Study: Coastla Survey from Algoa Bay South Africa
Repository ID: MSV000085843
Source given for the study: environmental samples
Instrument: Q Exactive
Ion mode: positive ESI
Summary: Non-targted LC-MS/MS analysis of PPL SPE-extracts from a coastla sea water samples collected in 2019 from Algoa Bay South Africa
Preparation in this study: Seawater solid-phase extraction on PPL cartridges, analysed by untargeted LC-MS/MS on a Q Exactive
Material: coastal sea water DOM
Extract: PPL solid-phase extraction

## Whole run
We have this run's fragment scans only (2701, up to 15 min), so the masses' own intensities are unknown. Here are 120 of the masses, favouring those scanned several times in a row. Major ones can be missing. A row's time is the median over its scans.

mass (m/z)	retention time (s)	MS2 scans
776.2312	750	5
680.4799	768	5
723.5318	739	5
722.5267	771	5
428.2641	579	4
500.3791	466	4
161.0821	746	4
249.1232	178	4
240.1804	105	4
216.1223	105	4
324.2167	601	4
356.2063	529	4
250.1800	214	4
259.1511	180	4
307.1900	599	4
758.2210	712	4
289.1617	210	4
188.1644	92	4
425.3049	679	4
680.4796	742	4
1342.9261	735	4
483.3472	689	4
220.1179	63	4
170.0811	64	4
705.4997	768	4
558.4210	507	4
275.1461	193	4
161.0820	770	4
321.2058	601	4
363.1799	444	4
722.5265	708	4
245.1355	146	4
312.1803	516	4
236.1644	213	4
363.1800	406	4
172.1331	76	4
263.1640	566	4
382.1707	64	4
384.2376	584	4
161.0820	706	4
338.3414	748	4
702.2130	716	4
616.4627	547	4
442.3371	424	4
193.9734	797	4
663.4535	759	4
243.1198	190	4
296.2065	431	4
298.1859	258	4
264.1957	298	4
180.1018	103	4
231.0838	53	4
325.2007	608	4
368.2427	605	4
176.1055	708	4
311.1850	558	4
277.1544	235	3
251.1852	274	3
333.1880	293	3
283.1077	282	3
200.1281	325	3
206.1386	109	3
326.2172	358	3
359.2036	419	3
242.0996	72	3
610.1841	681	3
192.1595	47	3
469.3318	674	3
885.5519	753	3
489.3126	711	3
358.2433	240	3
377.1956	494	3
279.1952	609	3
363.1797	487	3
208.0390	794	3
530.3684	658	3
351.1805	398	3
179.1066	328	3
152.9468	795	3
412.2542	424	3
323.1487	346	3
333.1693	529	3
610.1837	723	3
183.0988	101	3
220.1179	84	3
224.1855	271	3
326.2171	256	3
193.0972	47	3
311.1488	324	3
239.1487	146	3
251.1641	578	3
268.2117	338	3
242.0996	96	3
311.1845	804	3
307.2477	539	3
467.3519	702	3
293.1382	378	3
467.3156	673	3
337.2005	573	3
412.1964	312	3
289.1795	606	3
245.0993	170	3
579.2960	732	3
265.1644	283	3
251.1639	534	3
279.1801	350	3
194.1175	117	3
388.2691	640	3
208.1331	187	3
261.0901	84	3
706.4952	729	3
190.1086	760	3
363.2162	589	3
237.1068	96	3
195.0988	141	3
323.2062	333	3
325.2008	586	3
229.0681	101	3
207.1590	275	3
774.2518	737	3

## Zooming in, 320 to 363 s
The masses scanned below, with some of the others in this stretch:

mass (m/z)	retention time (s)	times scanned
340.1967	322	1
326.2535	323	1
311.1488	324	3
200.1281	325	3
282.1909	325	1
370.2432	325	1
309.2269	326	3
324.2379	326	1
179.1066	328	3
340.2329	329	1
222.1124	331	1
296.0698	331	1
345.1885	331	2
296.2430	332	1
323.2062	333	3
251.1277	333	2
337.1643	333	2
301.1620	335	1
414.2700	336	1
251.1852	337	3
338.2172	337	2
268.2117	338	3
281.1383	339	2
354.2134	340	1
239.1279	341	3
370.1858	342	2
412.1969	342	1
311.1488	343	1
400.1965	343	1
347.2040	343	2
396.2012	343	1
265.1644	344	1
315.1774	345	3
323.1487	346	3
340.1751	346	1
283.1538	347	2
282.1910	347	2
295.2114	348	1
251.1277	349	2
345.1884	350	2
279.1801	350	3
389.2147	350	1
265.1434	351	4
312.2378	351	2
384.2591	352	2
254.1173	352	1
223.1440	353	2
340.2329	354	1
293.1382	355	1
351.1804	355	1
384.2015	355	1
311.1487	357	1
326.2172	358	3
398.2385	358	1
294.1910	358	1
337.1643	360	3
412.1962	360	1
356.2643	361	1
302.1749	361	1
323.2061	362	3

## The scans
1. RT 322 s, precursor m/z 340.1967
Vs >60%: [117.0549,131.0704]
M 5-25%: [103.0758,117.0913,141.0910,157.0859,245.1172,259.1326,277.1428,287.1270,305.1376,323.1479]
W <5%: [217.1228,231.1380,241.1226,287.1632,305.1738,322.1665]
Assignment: Likely formula C14H26O8 ([M+NH4]+, ion C14H30NO8+).
Peak formulas, by exact mass: 157.0859 C8H13O3+; 141.0910 C8H13O2+; 131.0704 C6H11O3+; 117.0913 C6H13O2+; 117.0549 C5H9O3+; 103.0758 C5H11O2+
Candidates for C14H26O8 [M+NH4]+, with the chance of each: COC(=O)CCOCCOCCOCCOCCC(=O)OC, p=0.17; CCOC(=O)COCCOCCOCCOCC(=O)OCC, p=0.14; COC(=O)CCOCCOCCOCCOCCOC(C)=O, p=0.04; none of these, p=0.65

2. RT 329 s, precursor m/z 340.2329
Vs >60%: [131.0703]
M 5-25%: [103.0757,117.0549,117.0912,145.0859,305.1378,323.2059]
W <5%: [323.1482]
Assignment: Likely formula C15H30O7 ([M+NH4]+, ion C15H34NO7+).
Peak formulas, by exact mass: 323.2059 C15H31O7+ (NH3 lost); 145.0859 C7H13O3+; 131.0703 C6H11O3+; 117.0912 C6H13O2+; 117.0549 C5H9O3+; 103.0757 C5H11O2+

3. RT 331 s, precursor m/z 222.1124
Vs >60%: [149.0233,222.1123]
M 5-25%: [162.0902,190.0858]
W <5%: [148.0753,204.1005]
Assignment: Ion formula C12H16NO3+; adduct and structure open.
Peak formulas, by exact mass: 222.1123 C12H16NO3+ precursor; 190.0858 C11H12NO2+ (CH4O lost); 149.0233 C8H5O3+ (C4H11N lost); 148.0753 C9H10NO+ (C3H6O2 lost)

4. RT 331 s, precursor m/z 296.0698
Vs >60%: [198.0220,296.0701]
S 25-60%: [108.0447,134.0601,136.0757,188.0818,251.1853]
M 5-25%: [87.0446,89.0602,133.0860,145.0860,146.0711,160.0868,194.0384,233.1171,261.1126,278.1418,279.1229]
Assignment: C12H13N3O4S, [M+H]+: Acetyl-sulfamethoxazole or an isomer (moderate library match). CC(=O)Nc1ccc(S(=O)(=O)Nc2cc(C)on2)cc1.
Peak formulas, by exact mass: 296.0701 C12H14N3O4S+ precursor; 198.0220 C8H8NO3S+ (C4H6N2O lost); 194.0384 C8H8N3OS+; 188.0818 C10H10N3O+; 160.0868 C9H10N3+; 146.0711 C8H8N3+; 136.0757 C8H10NO+; 134.0601 C8H8NO+; 108.0447 C6H6NO+

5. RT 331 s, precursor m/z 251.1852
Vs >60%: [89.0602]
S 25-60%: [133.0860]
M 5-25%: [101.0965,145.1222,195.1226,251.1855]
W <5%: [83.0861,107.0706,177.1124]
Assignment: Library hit: Tetraethyleneglycol monobutyl ether; C12H26O5; [M+H]+; CCCCOCCOCCOCCOCCO.
Peak formulas, by exact mass: 251.1855 C12H27O5+ precursor; 195.1226 C8H19O5+ (piece *OCCOCCOCCOCCO); 177.1124 C8H17O4+ (piece *CCOCCOCCOCCO); 145.1222 C8H17O2+ (piece *CCOCCOCCCC); 107.0706 C4H11O3+ (piece *OCCOCCO); 101.0965 C6H13O+ (piece *CCOCCCC); 89.0602 C4H9O2+ (piece *CCOCCO); 83.0861 C6H11+

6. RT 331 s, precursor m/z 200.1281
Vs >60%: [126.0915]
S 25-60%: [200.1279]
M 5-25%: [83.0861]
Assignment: Likely formula C10H17NO3 ([M+H]+, ion C10H18NO3+).
Peak formulas, by exact mass: 200.1279 C10H18NO3+ precursor; 126.0915 C7H12NO+ (C3H6O2 lost); 83.0861 C6H11+

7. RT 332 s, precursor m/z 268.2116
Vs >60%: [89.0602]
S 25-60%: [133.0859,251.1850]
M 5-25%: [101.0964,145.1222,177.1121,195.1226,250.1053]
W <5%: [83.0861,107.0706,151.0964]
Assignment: Comes out with scan 5, and together they fit one molecule, C12H26O5, as [M+H]+ there and [M+NH4]+ here. [M+NH4]+ of C12H26O5: Tetraethyleneglycol monobutyl ether, CCCCOCCOCCOCCOCCO.
Peak formulas, by exact mass: 251.1850 C12H27O5+ (NH3 lost); 195.1226 C8H19O5+ (piece *OCCOCCOCCOCCO); 145.1222 C8H17O2+ (piece *CCOCCOCCCC); 101.0964 C6H13O+ (piece *CCOCCCC); 89.0602 C4H9O2+ (piece *CCOCCO); 83.0861 C6H11+
Candidates for C12H26O5 [M+NH4]+, with the chance of each: Tetraethyleneglycol monobutyl ether, CCCCOCCOCCOCCOCCO, p=0.92; none of these, p=0.08

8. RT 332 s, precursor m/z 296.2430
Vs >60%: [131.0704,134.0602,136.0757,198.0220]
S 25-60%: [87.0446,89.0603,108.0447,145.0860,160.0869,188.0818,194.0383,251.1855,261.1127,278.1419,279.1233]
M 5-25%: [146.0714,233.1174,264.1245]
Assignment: Ion formula probably C14H34NO5+. The call may need more than this one scan.

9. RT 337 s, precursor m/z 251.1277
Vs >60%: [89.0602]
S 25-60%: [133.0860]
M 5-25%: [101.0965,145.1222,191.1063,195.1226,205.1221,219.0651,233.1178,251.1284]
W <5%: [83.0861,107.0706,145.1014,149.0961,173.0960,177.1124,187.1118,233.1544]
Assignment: Likely formula C14H18O4 ([M+H]+, ion C14H19O4+).
Peak formulas, by exact mass: 251.1284 C14H19O4+ precursor; 233.1178 C14H17O3+ (H2O lost); 205.1221 C13H17O2+ (CH2O2 lost); 191.1063 C12H15O2+ (C2H4O2 lost); 173.0960 C12H13O+ (C2H6O3 lost); 145.1014 C11H13+; 101.0965 C6H13O+; 83.0861 C6H11+

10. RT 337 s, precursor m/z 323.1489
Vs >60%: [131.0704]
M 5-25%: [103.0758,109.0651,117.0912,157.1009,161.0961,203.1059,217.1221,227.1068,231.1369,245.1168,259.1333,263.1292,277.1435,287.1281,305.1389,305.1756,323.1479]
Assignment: Likely formula C17H22O6 ([M+H]+, ion C17H23O6+). A better scan would help confirm this.
Peak formulas, by exact mass: 323.1479 C17H23O6+ precursor; 305.1389 C17H21O5+ (H2O lost); 287.1281 C17H19O4+ (2 H2O lost); 277.1435 C16H21O4+ (CH2O2 lost); 259.1333 C16H19O3+ (CH2O2 + H2O lost); 245.1168 C15H17O3+ (C2H6O3 lost); 227.1068 C15H15O2+; 217.1221 C14H17O2+; 203.1059 C13H15O2+; 161.0961 C11H13O+; 157.1009 C12H13+; 131.0704 C6H11O3+; 117.0912 C6H13O2+; 109.0651 C7H9O+; 103.0758 C5H11O2+
Candidates for C17H22O6 [M+H]+, with the chance of each: CC1CCC23C4C(=O)OC2(OC2OC(=O)C4C2(C)C3(C)C)C1O, p=0.07; Cochliospicin A, CCC1(C)C(=O)C2=C(C(=O)C13CC(O)C(=O)O3)C(C)C(C)OC2, p=0.04; none of these, p=0.89

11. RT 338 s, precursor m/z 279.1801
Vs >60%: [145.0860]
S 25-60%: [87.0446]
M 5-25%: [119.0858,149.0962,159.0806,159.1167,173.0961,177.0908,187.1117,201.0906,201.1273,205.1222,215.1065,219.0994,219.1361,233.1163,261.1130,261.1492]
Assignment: Likely formula C13H26O6 ([M+H]+, ion C13H27O6+).
Peak formulas, by exact mass: 177.0908 C11H13O2+; 159.1167 C12H15+; 149.0962 C10H13O+; 145.0860 C7H13O3+; 119.0858 C9H11+; 87.0446 C4H7O2+

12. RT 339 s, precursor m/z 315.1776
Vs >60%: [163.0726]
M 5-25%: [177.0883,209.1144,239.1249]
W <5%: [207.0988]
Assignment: Ion formula probably C12H23N6O4+. This ion alone may not settle the call.
Peak formulas, by exact mass: 239.1249 C9H15N6O2+ (C3H8O2 lost); 209.1144 C8H13N6O+; 163.0726 C6H7N6+

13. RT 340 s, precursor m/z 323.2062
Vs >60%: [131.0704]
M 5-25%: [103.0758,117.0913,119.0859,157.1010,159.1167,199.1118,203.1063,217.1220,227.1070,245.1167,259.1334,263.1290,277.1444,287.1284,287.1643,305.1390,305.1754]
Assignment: Appears at about the same time as scan 2, and together they fit one molecule, C15H30O7, as [M+NH4]+ there and [M+H]+ here. So this ion is probably C15H31O7+.
Peak formulas, by exact mass: 159.1167 C12H15+; 157.1010 C12H13+; 131.0704 C6H11O3+; 119.0859 C9H11+; 117.0913 C6H13O2+; 103.0758 C5H11O2+

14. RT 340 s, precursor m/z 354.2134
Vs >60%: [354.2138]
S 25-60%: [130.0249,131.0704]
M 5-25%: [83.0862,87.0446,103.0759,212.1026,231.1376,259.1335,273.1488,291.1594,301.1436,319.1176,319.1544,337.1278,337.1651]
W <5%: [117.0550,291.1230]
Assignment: Fragments with one fitting formula: 131.0704 C6H11O3+, 117.0550 C5H9O3+.

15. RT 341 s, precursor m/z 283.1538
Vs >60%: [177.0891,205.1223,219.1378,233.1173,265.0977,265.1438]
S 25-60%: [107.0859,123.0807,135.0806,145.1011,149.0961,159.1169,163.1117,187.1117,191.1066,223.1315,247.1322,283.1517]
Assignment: Likely formula C15H22O5 ([M+H]+, ion C15H23O5+).
Peak formulas, by exact mass: 283.1517 C15H23O5+ precursor; 265.1438 C15H21O4+ (H2O lost); 247.1322 C15H19O3+ (2 H2O lost); 233.1173 C14H17O3+; 219.1378 C14H19O2+ (CH2O2 + H2O lost); 205.1223 C13H17O2+ (C2H6O3 lost); 191.1066 C12H15O2+ (C3H8O3 lost); 187.1117 C13H15O+; 163.1117 C11H15O+; 159.1169 C12H15+; 149.0961 C10H13O+; 145.1011 C11H13+; 135.0806 C9H11O+; 123.0807 C8H11O+; 107.0859 C8H11+
Candidates for C15H22O5 [M+H]+, with the chance of each: artemisinin, CC1CCC2C(C)C(=O)OC3OC4(C)CCC1C32OO4, p=0.44; CCC1C(=O)OC2OC3(C)CCC4CCCC1C42OO3, p=0.15; CC1CCC2CC(=O)OC3(C)OC4(C)CCC1C23OO4, p=0.09; CC1CCC2C(C)C(=O)OC3OC4CC1C32OC4(C)O, p=0.06; CCC12CCC3C(C)CCC4CC(=O)OC(O1)C43OO2, p=0.06; none of these, p=0.20

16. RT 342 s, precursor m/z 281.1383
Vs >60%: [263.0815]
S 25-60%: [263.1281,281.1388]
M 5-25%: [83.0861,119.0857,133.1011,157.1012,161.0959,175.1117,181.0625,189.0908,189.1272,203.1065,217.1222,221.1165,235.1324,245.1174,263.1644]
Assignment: Likely formula C15H20O5 ([M+H]+, ion C15H21O5+).
Peak formulas, by exact mass: 281.1388 C15H21O5+ precursor; 263.1281 C15H19O4+ (H2O lost); 245.1174 C15H17O3+ (2 H2O lost); 235.1324 C14H19O3+ (CH2O2 lost); 221.1165 C13H17O3+ (C2H4O2 lost); 217.1222 C14H17O2+ (CH2O2 + H2O lost); 203.1065 C13H15O2+ (C2H6O3 lost); 189.1272 C13H17O+ (C2H4O4 lost); 189.0908 C12H13O2+ (C3H8O3 lost); 175.1117 C12H15O+; 161.0959 C11H13O+; 157.1012 C12H13+; 119.0857 C9H11+; 83.0861 C6H11+

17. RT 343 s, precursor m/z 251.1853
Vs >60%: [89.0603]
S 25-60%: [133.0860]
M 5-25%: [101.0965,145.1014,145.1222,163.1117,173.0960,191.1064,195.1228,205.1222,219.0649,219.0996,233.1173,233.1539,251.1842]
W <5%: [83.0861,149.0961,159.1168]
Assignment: Tentatively Tetraethyleneglycol monobutyl ether, CCCCOCCOCCOCCOCCO (C12H26O5, [M+H]+).
Peak formulas, by exact mass: 251.1842 C12H27O5+ precursor; 195.1228 C8H19O5+ (C4H8 lost); 163.1117 C11H15O+; 149.0961 C10H13O+; 145.1222 C8H17O2+; 101.0965 C6H13O+; 89.0603 C4H9O2+; 83.0861 C6H11+
Candidates for C12H26O5 [M+H]+, with the chance of each: Tetraethyleneglycol monobutyl ether, CCCCOCCOCCOCCOCCO, p=0.66; none of these, p=0.34

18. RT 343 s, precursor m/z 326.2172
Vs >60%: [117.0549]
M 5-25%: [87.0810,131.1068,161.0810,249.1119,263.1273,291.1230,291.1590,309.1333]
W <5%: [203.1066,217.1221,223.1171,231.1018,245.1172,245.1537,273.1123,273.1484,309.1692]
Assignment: Ion formula probably C14H32NO7+. The call may need more than this one scan.
Peak formulas, by exact mass: 161.0810 C7H13O4+; 131.1068 C7H15O2+; 117.0549 C5H9O3+; 87.0810 C5H11O+

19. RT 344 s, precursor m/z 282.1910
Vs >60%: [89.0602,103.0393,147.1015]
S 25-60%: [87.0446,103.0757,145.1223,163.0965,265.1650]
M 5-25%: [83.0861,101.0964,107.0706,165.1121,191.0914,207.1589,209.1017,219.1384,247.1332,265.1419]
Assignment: Tentatively 2-[2-[2-(2-butoxyethoxy)ethoxy]ethoxy]acetic acid, CCCCOCCOCCOCCOCC(=O)O (C12H24O6, [M+NH4]+).
Peak formulas, by exact mass: 265.1650 C12H25O6+ (NH3 lost); 209.1017 C8H17O6+ (C4H11N lost); 207.1589 C10H23O4+ (C2H5NO2 lost); 165.1121 C7H17O4+; 163.0965 C7H15O4+; 147.1015 C7H15O3+; 145.1223 C8H17O2+; 107.0706 C4H11O3+; 103.0757 C5H11O2+; 103.0393 C4H7O3+; 101.0964 C6H13O+; 89.0602 C4H9O2+; 87.0446 C4H7O2+; 83.0861 C6H11+
Candidates for C12H24O6 [M+NH4]+, with the chance of each: 2-[2-[2-(2-butoxyethoxy)ethoxy]ethoxy]acetic acid, CCCCOCCOCCOCCOCC(=O)O, p=0.51; none of these, p=0.49

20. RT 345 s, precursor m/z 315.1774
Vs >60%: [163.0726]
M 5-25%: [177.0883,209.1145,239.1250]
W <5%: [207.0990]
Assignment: Ion formula probably C12H23N6O4+. This ion alone may not settle the call.
Peak formulas, by exact mass: 239.1250 C9H15N6O2+ (C3H8O2 lost); 209.1145 C8H13N6O+; 163.0726 C6H7N6+

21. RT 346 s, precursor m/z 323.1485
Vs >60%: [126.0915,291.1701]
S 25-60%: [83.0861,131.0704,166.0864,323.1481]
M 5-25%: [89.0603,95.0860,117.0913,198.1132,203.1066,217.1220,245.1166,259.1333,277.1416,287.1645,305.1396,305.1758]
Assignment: Likely formula C17H22O6 ([M+H]+, ion C17H23O6+).

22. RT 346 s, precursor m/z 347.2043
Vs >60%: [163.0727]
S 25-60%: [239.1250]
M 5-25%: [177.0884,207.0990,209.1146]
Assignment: Tentatively COCNc1nc(N(COC)COC)nc(N(COC)COC)n1 (C13H26N6O5, [M+H]+).
Peak formulas, by exact mass: 177.0884 C7H9N6+; 163.0727 C6H7N6+
Candidates for C13H26N6O5 [M+H]+, with the chance of each: COCNc1nc(N(COC)COC)nc(N(COC)COC)n1, p=0.69; none of these, p=0.31

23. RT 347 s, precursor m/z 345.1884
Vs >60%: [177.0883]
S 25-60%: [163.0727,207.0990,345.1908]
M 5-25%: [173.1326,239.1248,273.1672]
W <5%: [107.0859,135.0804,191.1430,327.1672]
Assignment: Likely formula C15H30O7 ([M+Na]+, ion C15H30NaO7+). This ion alone may not settle the call.
Peak formulas, by exact mass: 345.1908 C15H30NaO7+ precursor; 273.1672 C12H26NaO5+ (C3H4O2 lost); 239.1248 C11H20NaO4+; 191.1430 C13H19O+; 173.1326 C13H17+

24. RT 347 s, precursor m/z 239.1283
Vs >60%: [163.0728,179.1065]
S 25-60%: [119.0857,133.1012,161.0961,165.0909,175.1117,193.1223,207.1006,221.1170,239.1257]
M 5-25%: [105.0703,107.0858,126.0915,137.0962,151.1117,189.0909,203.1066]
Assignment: Precursor loses H2O to 221.1170, CH2O2 to 193.1223, C2H4O2 to 179.1065, CH2O2 + H2O to 175.1117. Fragments with one fitting formula: 151.1117 C10H15O+, 137.0962 C9H13O+, 119.0857 C9H11+, 107.0858 C8H11+, 105.0703 C8H9+.

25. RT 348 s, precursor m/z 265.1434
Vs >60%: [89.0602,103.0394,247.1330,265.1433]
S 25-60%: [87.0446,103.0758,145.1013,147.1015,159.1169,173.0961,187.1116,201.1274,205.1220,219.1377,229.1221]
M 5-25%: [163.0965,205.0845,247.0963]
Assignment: Likely formula C15H20O4 ([M+H]+, ion C15H21O4+).
Peak formulas, by exact mass: 265.1433 C15H21O4+ precursor; 247.1330 C15H19O3+ (H2O lost); 229.1221 C15H17O2+ (2 H2O lost); 219.1377 C14H19O2+ (CH2O2 lost); 205.1220 C13H17O2+ (C2H4O2 lost); 201.1274 C14H17O+ (CH2O2 + H2O lost); 187.1116 C13H15O+ (C2H6O3 lost); 173.0961 C12H13O+ (C3H8O3 lost); 163.0965 C7H15O4+; 159.1169 C12H15+; 147.1015 C7H15O3+; 145.1013 C11H13+; 103.0758 C5H11O2+; 103.0394 C4H7O3+; 87.0446 C4H7O2+

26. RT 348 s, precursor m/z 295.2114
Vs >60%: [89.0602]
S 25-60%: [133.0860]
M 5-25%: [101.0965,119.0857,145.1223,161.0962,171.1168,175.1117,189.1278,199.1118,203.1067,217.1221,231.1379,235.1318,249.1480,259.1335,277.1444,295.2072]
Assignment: Tentatively 2-[2-[2-[2-(2-butoxyethoxy)ethoxy]ethoxy]ethoxy]ethanol, CCCCOCCOCCOCCOCCOCCO or a related isomer (C14H30O6, [M+H]+).
Peak formulas, by exact mass: 161.0962 C11H13O+; 145.1223 C8H17O2+; 119.0857 C9H11+; 101.0965 C6H13O+; 89.0602 C4H9O2+
Candidates for C14H30O6 [M+H]+, with the chance of each: 2-[2-[2-[2-(2-butoxyethoxy)ethoxy]ethoxy]ethoxy]ethanol, CCCCOCCOCCOCCOCCOCCO, p=0.41; none of these, p=0.59

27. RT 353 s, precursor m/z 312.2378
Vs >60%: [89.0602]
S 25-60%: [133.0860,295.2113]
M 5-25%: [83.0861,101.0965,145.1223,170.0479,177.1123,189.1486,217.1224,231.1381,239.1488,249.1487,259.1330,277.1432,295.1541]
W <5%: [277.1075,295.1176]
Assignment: Comes out with scan 26, and together they fit one molecule, C14H30O6, as [M+H]+ there and [M+NH4]+ here. Tentatively 2-[2-[2-[2-(2-butoxyethoxy)ethoxy]ethoxy]ethoxy]ethanol, CCCCOCCOCCOCCOCCOCCO (C14H30O6, [M+NH4]+).
Peak formulas, by exact mass: 295.2113 C14H31O6+ (NH3 lost); 239.1488 C10H23O6+ (C4H11N lost); 145.1223 C8H17O2+; 101.0965 C6H13O+; 89.0602 C4H9O2+; 83.0861 C6H11+
Candidates for C14H30O6 [M+NH4]+, with the chance of each: 2-[2-[2-[2-(2-butoxyethoxy)ethoxy]ethoxy]ethoxy]ethanol, CCCCOCCOCCOCCOCCOCCO, p=0.63; none of these, p=0.37

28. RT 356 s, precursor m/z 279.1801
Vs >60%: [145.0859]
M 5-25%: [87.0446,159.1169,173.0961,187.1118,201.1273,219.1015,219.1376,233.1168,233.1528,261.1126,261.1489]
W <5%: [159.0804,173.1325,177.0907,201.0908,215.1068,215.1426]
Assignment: Likely formula C13H26O6 ([M+H]+, ion C13H27O6+).
Peak formulas, by exact mass: 177.0907 C11H13O2+; 159.1169 C12H15+; 145.0859 C7H13O3+; 87.0446 C4H7O2+

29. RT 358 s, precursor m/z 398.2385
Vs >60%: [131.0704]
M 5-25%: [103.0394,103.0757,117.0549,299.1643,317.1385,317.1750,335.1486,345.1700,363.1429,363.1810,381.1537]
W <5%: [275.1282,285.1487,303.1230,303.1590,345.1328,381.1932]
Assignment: Ion formula probably C17H36NO9+.
Peak formulas, by exact mass: 131.0704 C6H11O3+; 117.0549 C5H9O3+; 103.0757 C5H11O2+; 103.0394 C4H7O3+

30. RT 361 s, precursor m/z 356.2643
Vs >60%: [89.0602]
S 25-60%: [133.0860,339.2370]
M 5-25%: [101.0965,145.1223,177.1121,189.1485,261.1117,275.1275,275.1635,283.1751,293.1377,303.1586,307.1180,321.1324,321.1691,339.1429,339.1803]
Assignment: Tentatively CCCCOCCOCCOCCOCCOCCOCCO or a related isomer (C16H34O7, [M+NH4]+).
Peak formulas, by exact mass: 339.2370 C16H35O7+ (NH3 lost); 283.1751 C12H27O7+ (C4H11N lost); 189.1485 C10H21O3+; 177.1121 C8H17O4+; 145.1223 C8H17O2+; 101.0965 C6H13O+; 89.0602 C4H9O2+
Candidates for C16H34O7 [M+NH4]+, with the chance of each: CCCCOCCOCCOCCOCCOCCOCCO, p=0.35; CC(C)COCCOCCOCCOCCOCCOCCO, p=0.03; none of these, p=0.62

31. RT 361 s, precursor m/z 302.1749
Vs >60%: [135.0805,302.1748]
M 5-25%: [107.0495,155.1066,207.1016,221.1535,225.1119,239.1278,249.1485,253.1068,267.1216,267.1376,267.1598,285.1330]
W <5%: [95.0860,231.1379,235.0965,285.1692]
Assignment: Likely formula C18H20O3 ([M+NH4]+, ion C18H24NO3+).
Peak formulas, by exact mass: 302.1748 C18H24NO3+ precursor; 267.1376 C18H19O2+ (H2O + NH3 lost); 249.1485 C15H21O3+ (C3H3N lost); 231.1379 C15H19O2+ (C3H5NO lost); 221.1535 C14H21O2+ (C4H3NO lost); 207.1016 C12H15O3+ (C6H9N lost); 155.1066 C9H15O2+; 135.0805 C9H11O+; 107.0495 C7H7O+; 95.0860 C7H11+

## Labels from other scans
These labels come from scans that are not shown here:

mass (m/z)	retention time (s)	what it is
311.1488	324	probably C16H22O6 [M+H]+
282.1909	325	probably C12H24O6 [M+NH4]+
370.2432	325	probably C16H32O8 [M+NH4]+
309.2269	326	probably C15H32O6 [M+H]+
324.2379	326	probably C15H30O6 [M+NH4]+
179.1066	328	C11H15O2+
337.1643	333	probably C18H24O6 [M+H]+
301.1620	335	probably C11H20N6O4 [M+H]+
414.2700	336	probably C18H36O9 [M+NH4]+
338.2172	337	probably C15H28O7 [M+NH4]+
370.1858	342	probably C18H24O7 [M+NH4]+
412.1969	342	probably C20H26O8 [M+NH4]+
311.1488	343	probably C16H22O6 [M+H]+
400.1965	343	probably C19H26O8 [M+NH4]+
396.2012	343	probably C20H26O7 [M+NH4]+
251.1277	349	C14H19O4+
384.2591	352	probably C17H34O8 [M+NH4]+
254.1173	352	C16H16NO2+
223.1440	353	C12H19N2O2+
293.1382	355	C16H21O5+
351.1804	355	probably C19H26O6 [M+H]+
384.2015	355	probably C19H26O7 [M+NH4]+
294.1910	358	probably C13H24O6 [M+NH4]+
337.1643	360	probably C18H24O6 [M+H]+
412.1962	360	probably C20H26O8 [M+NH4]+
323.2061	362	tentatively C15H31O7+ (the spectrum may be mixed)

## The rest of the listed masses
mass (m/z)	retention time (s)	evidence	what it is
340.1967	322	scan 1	probably C14H26O8 [M+NH4]+
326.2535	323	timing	probably [M+NH4]+ of the molecule that gives 309.2269 (C15H32O6)
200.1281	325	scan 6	probably C10H17NO3 [M+H]+
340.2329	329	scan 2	probably C15H30O7 [M+NH4]+
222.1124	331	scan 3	C12H16NO3+
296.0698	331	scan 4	tentatively Acetyl-sulfamethoxazole or an isomer, C12H13N3O4S [M+H]+
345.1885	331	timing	probably [M+Na]+ of the molecule that gives 340.2329 (C15H30O7)
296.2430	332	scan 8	tentatively C14H34NO5+
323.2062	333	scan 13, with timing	probably [M+H]+ of the molecule that gives 340.2329 (C15H30O7)
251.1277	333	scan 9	probably C14H18O4 [M+H]+
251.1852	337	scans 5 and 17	putatively Tetraethyleneglycol monobutyl ether, C12H26O5 [M+H]+, usually a lab contaminant
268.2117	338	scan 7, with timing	probably [M+NH4]+ of the molecule that gives 251.1852 (putatively Tetraethyleneglycol monobutyl ether), usually a lab contaminant
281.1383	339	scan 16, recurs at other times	probably C15H20O5 [M+H]+ (perhaps background, or a peak's tail)
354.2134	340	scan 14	unknown
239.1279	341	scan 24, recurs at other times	unknown (perhaps background, or a peak's tail)
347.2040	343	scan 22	tentatively COCNc1nc(N(COC)COC)nc(N(COC)COC)n1, C13H26N6O5 [M+H]+, usually a lab contaminant
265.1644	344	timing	probably [M+H]+ of the molecule that gives 282.1910 (C12H24O6), usually a lab contaminant
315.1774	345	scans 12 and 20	tentatively C12H23N6O4+
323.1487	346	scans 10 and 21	probably C17H22O6 [M+H]+
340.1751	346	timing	probably [M+NH4]+ of the molecule that gives 323.1487 (C17H22O6)
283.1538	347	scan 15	probably C15H22O5 [M+H]+
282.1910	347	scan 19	tentatively 2-[2-[2-(2-butoxyethoxy)ethoxy]ethoxy]acetic acid, C12H24O6 [M+NH4]+, usually a lab contaminant
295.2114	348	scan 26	tentatively 2-[2-[2-[2-(2-butoxyethoxy)ethoxy]ethoxy]ethoxy]ethanol or an isomer, C14H30O6 [M+H]+, usually a lab contaminant
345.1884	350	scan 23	probably C15H30O7 [M+Na]+
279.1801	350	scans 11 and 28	probably C13H26O6 [M+H]+
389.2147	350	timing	probably [M+Na]+ of the molecule that gives 384.2591 (C17H34O8)
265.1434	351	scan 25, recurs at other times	probably C15H20O4 [M+H]+ (perhaps background, or a peak's tail)
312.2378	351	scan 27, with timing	probably [M+NH4]+ of the molecule that gives 295.2114 (C14H30O6), usually a lab contaminant
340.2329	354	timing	probably [M+NH4]+ of the molecule that gives 345.1884 (C15H30O7)
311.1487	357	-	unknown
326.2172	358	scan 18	tentatively C14H32NO7+
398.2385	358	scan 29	tentatively C17H36NO9+
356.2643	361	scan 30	tentatively CCCCOCCOCCOCCOCCOCCOCCO or an isomer, C16H34O7 [M+NH4]+, usually a lab contaminant
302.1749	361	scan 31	probably C18H20O3 [M+NH4]+

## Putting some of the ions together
- At 326 s, 2 masses probably come from one molecule, C15H32O6: 309.2269 [M+H]+ and 326.2535 [M+NH4]+.
- At 329 s, 3 masses probably come from one molecule, C15H30O7: 340.2329 [M+NH4]+, 323.2062 [M+H]+ and 345.1885 [M+Na]+.
- At 337 s, 2 masses probably come from one molecule, putatively Tetraethyleneglycol monobutyl ether (C12H26O5), usually a lab contaminant: 251.1852 [M+H]+ and 268.2117 [M+NH4]+.
- At 346 s, 2 masses probably come from one molecule, C17H22O6: 323.1487 [M+H]+ and 340.1751 [M+NH4]+.
- At 347 s, 2 masses probably come from one molecule, tentatively 2-[2-[2-(2-butoxyethoxy)ethoxy]ethoxy]acetic acid (C12H24O6), usually a lab contaminant: 282.1910 [M+NH4]+ and 265.1644 [M+H]+.
- At 348 s, 2 masses probably come from one molecule, tentatively 2-[2-[2-[2-(2-butoxyethoxy)ethoxy]ethoxy]ethoxy]ethanol or an isomer (C14H30O6), usually a lab contaminant: 295.2114 [M+H]+ and 312.2378 [M+NH4]+.
- At 350 s, 2 masses probably come from one molecule, C15H30O7: 345.1884 [M+Na]+ and 340.2329 [M+NH4]+.
- At 352 s, 2 masses probably come from one molecule, C17H34O8: 384.2591 [M+NH4]+ and 389.2147 [M+Na]+.